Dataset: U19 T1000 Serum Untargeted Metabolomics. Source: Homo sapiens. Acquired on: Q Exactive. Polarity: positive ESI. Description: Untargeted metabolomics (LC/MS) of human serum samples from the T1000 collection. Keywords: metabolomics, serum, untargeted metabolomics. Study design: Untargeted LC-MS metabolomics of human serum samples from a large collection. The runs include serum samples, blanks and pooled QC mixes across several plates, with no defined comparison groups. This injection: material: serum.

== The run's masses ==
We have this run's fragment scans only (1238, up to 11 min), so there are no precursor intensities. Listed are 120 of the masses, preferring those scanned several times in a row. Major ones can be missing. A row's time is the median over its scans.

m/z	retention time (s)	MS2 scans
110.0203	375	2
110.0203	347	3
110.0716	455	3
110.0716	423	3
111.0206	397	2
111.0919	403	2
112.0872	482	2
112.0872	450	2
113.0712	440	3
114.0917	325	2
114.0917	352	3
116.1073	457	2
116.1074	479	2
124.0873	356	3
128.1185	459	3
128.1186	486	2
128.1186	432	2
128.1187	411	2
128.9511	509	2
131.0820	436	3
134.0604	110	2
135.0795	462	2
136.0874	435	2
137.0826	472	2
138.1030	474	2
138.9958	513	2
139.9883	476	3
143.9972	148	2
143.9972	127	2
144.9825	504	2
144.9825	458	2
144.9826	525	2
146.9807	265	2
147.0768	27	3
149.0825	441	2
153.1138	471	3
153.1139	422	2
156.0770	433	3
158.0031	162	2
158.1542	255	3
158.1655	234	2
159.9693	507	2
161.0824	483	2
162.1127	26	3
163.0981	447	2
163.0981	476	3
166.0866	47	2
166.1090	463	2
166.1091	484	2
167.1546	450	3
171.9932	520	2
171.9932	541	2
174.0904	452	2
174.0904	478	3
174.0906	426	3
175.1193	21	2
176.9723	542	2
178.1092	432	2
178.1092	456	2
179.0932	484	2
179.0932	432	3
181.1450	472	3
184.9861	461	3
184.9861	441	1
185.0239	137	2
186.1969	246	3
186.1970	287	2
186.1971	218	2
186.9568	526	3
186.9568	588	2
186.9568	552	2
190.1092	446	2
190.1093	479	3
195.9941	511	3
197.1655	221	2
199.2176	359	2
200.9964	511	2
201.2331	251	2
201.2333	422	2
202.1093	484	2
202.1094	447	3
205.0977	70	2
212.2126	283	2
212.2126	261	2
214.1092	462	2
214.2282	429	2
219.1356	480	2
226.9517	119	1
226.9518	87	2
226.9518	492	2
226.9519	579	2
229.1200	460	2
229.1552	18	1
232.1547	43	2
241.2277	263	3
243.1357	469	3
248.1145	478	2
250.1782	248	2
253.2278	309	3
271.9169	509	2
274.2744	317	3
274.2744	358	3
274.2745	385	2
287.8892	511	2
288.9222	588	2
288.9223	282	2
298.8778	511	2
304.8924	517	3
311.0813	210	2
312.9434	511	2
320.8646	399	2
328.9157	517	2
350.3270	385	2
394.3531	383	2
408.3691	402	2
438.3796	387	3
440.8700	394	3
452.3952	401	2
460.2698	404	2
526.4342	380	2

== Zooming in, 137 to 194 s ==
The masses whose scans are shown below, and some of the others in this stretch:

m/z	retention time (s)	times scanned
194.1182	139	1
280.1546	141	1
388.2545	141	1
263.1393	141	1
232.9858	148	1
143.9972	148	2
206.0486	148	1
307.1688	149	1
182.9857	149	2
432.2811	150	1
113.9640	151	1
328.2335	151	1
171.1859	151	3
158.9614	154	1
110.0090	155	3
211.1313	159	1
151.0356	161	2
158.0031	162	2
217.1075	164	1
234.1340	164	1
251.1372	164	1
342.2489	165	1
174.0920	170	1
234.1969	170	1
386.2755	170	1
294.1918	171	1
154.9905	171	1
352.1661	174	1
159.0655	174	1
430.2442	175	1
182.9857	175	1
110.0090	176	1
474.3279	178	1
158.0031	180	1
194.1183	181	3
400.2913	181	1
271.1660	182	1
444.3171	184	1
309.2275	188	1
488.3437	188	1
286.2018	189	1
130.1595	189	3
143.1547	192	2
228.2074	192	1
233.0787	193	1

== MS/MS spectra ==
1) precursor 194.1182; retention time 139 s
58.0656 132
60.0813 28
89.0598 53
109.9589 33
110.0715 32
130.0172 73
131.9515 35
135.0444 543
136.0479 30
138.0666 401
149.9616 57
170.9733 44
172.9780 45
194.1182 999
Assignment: Ion formula probably C11H16NO2+. Confidence 0.66.
Peak formulas, by exact mass: 58.0656 C3H8N+; 60.0813 C3H10N+; 135.0444 C8H7O2+; 194.1182 C11H16NO2+ precursor
Possible structures for C11H16NO2 [M]+ (probability): (3-carboxyphenyl)methyl-trimethylazanium, C[N+](C)(C)Cc1cccc(C(=O)O)c1 0.38; (4-carboxyphenyl)methyl-trimethylazanium, C[N+](C)(C)Cc1ccc(C(=O)O)cc1 0.05; none of these 0.57

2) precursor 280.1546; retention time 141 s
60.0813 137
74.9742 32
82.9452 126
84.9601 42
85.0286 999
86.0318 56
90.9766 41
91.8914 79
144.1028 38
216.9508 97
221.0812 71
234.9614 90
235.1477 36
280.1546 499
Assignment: Ion formula C15H22NO4+; adduct and structure open. A better scan would help confirm this. Confidence 0.98.
Peak formulas, by exact mass: 60.0813 C3H10N+; 85.0286 C4H5O2+; 221.0812 C12H13O4+; 280.1546 C15H22NO4+ precursor

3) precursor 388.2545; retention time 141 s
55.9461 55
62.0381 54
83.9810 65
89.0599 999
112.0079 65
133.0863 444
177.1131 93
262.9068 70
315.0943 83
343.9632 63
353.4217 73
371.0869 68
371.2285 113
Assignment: Tentatively Octaethylene glycol, OCCOCCOCCOCCOCCOCCOCCOCCO (C16H34O9, [M+NH4]+). A better scan would help confirm this. Confidence 0.61.
Peak formulas, by exact mass: 89.0599 C4H9O2+; 133.0863 C6H13O3+; 177.1131 C8H17O4+; 371.2285 C16H35O9+
Possible structures for C16H34O9 [M+NH4]+ (probability): Octaethylene glycol, OCCOCCOCCOCCOCCOCCOCCOCCO 0.61; none of these 0.39

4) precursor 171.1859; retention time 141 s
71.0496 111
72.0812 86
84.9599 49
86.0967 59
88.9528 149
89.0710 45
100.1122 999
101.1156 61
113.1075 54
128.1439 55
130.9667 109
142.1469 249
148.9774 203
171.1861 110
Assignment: C10H23N2+; most likely C10H22N2 as [M+H]+. No structure assigned. Confidence 0.86.
Peak formulas, by exact mass: 72.0812 C4H10N+; 86.0967 C5H12N+; 100.1122 C6H14N+; 113.1075 C6H13N2+; 128.1439 C8H18N+; 171.1861 C10H23N2+ precursor

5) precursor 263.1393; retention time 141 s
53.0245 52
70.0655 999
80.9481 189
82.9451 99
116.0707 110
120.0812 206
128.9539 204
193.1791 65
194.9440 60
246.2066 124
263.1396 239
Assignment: [M+H]+ of C14H18N2O3; probably Prolylyphenylalanine, O=C(O)C(Cc1ccccc1)NC(=O)C1CCCN1 or a near isomer. Confidence 0.73. Likely class: Carboxylic acids and derivatives.
Peak formulas, by exact mass: 70.0655 C4H8N+; 116.0707 C5H10NO2+; 120.0812 C8H10N+; 263.1396 C14H19N2O3+ precursor

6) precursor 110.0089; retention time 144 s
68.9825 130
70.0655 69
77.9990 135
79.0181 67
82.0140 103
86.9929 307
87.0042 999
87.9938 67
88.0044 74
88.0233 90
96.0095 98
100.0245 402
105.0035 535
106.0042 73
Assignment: Reads as magnesium adduct ion (MgC3H4NO2+). Confidence 0.94.

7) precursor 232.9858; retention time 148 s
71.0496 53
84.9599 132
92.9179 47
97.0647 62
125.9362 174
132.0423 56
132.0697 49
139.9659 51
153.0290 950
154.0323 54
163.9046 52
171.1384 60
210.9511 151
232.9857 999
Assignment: Mass differences fit SO3 to 153.0290. No formula scored well. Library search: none.

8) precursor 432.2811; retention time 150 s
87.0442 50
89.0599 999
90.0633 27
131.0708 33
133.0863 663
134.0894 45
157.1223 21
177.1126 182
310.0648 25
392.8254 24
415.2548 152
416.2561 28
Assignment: Likely Nonaethylene glycol, OCCOCCOCCOCCOCCOCCOCCOCCOCCO (C18H38O10, [M+NH4]+). Confidence 0.87.
Peak formulas, by exact mass: 87.0442 C4H7O2+; 89.0599 C4H9O2+; 133.0863 C6H13O3+; 177.1126 C8H17O4+; 415.2548 C18H39O10+
Possible structures for C18H38O10 [M+NH4]+ (probability): Nonaethylene glycol, OCCOCCOCCOCCOCCOCCOCCOCCOCCO 0.87; none of these 0.13

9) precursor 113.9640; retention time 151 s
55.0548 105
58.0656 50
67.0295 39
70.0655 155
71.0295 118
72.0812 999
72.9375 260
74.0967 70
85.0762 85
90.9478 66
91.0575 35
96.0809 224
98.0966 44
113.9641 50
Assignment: No formula scored well. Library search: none.

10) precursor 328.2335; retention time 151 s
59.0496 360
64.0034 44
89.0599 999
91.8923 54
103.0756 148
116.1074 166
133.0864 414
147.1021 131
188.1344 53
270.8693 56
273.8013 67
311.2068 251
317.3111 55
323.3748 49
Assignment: Tentatively COCCOCCOCCOCCOCCOCCOC (C14H30O7, [M+NH4]+). Confidence 0.58. Likely class: Organooxygen compounds.
Peak formulas, by exact mass: 59.0496 C3H7O+; 89.0599 C4H9O2+; 103.0756 C5H11O2+; 133.0864 C6H13O3+; 147.1021 C7H15O3+; 311.2068 C14H31O7+
Possible structures for C14H30O7 [M+NH4]+ (probability): COCCOCCOCCOCCOCCOCCOC 0.58; none of these 0.42

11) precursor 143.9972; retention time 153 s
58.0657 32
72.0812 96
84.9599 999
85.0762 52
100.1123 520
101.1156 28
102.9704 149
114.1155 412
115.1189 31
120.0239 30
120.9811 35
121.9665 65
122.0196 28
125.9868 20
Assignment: No formula scored well. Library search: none.

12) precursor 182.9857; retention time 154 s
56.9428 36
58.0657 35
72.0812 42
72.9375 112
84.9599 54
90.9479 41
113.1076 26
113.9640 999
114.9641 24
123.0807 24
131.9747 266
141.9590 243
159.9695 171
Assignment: Reads as inorganic or metal-containing ion. Confidence 0.80.

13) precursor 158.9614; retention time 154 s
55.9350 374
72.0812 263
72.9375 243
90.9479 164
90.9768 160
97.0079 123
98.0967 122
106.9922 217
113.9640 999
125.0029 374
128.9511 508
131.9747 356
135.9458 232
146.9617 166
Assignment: Reads as salt cluster ion. Confidence 0.80.

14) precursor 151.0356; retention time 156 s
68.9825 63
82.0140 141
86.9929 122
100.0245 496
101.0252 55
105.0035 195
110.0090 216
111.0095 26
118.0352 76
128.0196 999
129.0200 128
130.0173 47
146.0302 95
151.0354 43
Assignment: Reads as magnesium adduct ion (MgC5H7N2O2+). Confidence 0.79.

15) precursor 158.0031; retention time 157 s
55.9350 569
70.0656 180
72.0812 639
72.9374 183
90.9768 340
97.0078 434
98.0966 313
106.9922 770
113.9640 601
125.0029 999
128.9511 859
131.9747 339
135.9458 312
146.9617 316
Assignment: Reads as inorganic or metal-containing ion. A better scan would help confirm this. Confidence 0.78.

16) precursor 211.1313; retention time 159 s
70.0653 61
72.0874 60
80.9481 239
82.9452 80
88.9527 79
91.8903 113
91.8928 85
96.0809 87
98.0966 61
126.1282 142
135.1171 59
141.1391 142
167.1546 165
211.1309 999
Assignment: Low-mass fragments fit 141.1391 C8H17N2+, 135.1171 C10H15+. No formula scored well. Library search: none.

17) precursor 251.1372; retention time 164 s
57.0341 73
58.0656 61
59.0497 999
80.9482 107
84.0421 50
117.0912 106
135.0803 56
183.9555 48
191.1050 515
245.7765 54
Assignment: Low-mass fragments fit 135.0803 C9H11O+, 117.0912 C6H13O2+, 59.0497 C3H7O+, 58.0656 C3H8N+, 57.0341 C3H5O+. Candidate ion formulas, none certain: C11H20N2NaO3+ 0.10. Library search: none.

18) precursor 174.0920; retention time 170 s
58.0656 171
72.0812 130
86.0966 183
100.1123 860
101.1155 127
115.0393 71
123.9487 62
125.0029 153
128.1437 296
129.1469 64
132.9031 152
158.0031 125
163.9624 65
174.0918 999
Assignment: Ion formula probably C11H12NO+. A better scan would help confirm this.

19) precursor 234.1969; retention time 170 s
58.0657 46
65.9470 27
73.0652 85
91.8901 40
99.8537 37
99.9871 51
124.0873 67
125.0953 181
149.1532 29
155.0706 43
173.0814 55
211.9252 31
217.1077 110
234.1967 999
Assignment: Low-mass fragments fit 124.0873 C6H10N3+, 58.0657 C3H8N+. No formula scored well. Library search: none.

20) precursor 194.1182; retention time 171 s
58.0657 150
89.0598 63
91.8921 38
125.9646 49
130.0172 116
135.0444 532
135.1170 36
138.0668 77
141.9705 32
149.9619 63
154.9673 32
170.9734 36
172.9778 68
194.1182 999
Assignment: Ion formula probably C11H16NO2+. Confidence 0.62.
Peak formulas, by exact mass: 58.0657 C3H8N+; 135.0444 C8H7O2+; 135.1170 C10H15+; 194.1182 C11H16NO2+ precursor
Possible structures (probability): (3-carboxyphenyl)methyl-trimethylazanium, C[N+](C)(C)Cc1cccc(C(=O)O)c1 as [M]+ 0.34; (4-carboxyphenyl)methyl-trimethylazanium, C[N+](C)(C)Cc1ccc(C(=O)O)cc1 as [M]+ 0.12; 1,3-Benzodioxolylbutanamine, CCC(N)Cc1ccc2c(c1)OCO2 as [M+H]+ 0.05; none of these 0.49

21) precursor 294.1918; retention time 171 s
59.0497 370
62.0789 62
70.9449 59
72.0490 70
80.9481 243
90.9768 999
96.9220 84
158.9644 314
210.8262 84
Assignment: Reads as inorganic or metal-containing ion. Confidence 0.80.

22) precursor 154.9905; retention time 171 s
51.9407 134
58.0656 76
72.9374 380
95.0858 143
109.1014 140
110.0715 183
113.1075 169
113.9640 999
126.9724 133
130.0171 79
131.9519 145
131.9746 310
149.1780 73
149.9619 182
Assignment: Reads as iron adduct ion (FeC4H7N2O+). Confidence 0.95.

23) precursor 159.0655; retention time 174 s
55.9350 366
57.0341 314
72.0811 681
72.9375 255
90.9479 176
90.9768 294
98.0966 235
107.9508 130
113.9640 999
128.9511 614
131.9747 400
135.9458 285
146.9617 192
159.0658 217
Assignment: Low-mass fragments fit 57.0341 C3H5O+. No formula scored well. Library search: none.

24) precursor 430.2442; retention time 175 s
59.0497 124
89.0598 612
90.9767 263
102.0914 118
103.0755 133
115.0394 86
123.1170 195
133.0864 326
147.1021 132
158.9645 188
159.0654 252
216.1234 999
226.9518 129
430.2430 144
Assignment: Tentatively COC(=O)CCC(=O)OCCN1C(C)(C)CC(OC(=O)CCC(=O)OC)CC1(C)C (C21H35NO8, [M+H]+). Confidence 0.66.
Peak formulas, by exact mass: 59.0497 C3H7O+; 89.0598 C4H9O2+; 102.0914 C5H12NO+; 103.0755 C5H11O2+; 115.0394 C5H7O3+; 123.1170 C9H15+; 133.0864 C6H13O3+; 147.1021 C7H15O3+; 159.0654 C7H11O4+; 216.1234 C10H18NO4+; 430.2430 C21H36NO8+ precursor
Possible structures for C21H35NO8 [M+H]+ (probability): COC(=O)CCC(=O)OCCN1C(C)(C)CC(OC(=O)CCC(=O)OC)CC1(C)C 0.66; none of these 0.34

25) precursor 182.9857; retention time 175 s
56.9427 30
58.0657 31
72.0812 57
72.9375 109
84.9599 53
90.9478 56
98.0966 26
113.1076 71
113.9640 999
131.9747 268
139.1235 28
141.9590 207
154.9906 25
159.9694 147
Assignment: Reads as inorganic or metal-containing ion. Confidence 0.80.

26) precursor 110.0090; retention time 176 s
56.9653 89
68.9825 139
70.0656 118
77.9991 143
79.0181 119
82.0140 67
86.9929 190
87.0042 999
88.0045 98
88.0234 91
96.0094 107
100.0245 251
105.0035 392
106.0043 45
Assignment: Reads as magnesium adduct ion (MgC3H4NO2+). Confidence 0.94.

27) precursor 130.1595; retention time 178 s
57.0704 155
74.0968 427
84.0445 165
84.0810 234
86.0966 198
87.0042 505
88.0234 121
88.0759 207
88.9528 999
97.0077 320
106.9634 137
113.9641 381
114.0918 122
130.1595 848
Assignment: Ion formula probably C8H20N+. A better scan would help confirm this. Much of the strong signal is not assigned to this ion.

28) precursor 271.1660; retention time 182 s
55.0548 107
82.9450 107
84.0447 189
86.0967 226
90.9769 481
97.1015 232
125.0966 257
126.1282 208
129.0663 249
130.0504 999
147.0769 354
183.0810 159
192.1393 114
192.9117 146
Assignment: Likely the lipid FA 8:1 amide of glutamine (C13H22N2O4, [M+H]+). Confidence 0.73.
Peak formulas, by exact mass: 55.0548 C4H7+; 84.0447 C4H6NO+; 86.0967 C5H12N+; 97.1015 C7H13+; 125.0966 C8H13O+; 126.1282 C8H16N+; 129.0663 C5H9N2O2+; 130.0504 C5H8NO3+; 147.0769 C5H11N2O3+; 192.1393 C12H18NO+

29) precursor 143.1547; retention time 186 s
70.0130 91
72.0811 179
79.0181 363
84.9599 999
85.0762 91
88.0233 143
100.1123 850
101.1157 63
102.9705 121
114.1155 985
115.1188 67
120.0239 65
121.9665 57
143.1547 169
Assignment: C8H19N2+; most likely C8H18N2 as [M+H]+. No structure assigned. Confidence 0.75.
Peak formulas, by exact mass: 72.0811 C4H10N+; 85.0762 C4H9N2+; 100.1123 C6H14N+; 143.1547 C8H19N2+ precursor

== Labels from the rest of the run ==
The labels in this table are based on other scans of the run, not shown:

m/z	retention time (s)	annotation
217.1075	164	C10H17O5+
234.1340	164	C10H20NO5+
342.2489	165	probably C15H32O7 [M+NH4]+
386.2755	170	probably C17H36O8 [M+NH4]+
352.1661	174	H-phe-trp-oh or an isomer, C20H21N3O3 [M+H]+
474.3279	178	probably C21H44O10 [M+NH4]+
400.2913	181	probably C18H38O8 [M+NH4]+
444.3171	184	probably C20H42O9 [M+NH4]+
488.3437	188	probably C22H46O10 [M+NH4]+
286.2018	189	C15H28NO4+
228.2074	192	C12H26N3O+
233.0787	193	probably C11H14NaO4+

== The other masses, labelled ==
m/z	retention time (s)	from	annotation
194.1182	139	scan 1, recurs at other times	tentatively C11H16NO2+ (perhaps background, or a peak's tail)
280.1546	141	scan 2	probably C15H22NO4+
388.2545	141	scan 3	tentatively Octaethylene glycol, C16H34O9 [M+NH4]+, usually a lab contaminant
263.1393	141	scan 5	likely Prolylyphenylalanine or an isomer, C14H18N2O3 [M+H]+
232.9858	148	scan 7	unknown
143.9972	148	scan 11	unknown
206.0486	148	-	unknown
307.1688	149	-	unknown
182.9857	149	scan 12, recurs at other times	probably an inorganic or metal-containing ion (perhaps background, or a peak's tail)
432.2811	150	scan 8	likely Nonaethylene glycol, C18H38O10 [M+NH4]+, usually a lab contaminant
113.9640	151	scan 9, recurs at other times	unknown (perhaps background, or a peak's tail)
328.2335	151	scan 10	tentatively COCCOCCOCCOCCOCCOCCOC, C14H30O7 [M+NH4]+, usually a lab contaminant
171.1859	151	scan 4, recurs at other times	probably C10H22N2 [M+H]+ (perhaps background, or a peak's tail)
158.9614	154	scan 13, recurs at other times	probably a salt cluster ion (perhaps background, or a peak's tail)
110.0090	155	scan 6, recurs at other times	probably a magnesium adduct ion (perhaps background, or a peak's tail)
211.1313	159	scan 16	unknown
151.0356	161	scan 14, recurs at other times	probably a magnesium adduct ion (perhaps background, or a peak's tail)
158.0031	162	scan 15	probably an inorganic or metal-containing ion
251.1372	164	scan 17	unknown
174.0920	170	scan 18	tentatively C11H12NO+
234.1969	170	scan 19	unknown
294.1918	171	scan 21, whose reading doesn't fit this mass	unknown
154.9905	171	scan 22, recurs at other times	probably an iron adduct ion (perhaps background, or a peak's tail)
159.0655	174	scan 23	unknown
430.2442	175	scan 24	tentatively COC(=O)CCC(=O)OCCN1C(C)(C)CC(OC(=O)CCC(=O)OC)CC1(C)C, C21H35NO8 [M+H]+, usually a lab contaminant
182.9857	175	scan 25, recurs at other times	probably an inorganic or metal-containing ion (perhaps background, or a peak's tail)
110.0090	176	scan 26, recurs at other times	probably a magnesium adduct ion (perhaps background, or a peak's tail)
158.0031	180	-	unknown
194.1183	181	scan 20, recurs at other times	tentatively C11H16NO2+ (perhaps background, or a peak's tail)
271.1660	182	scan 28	likely FA 8:1 amide of glutamine, C13H22N2O4 [M+H]+
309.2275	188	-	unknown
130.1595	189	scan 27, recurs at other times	tentatively C8H20N+ (the spectrum may be mixed) (perhaps background, or a peak's tail)
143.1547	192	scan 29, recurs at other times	probably C8H18N2 [M+H]+ (perhaps background, or a peak's tail)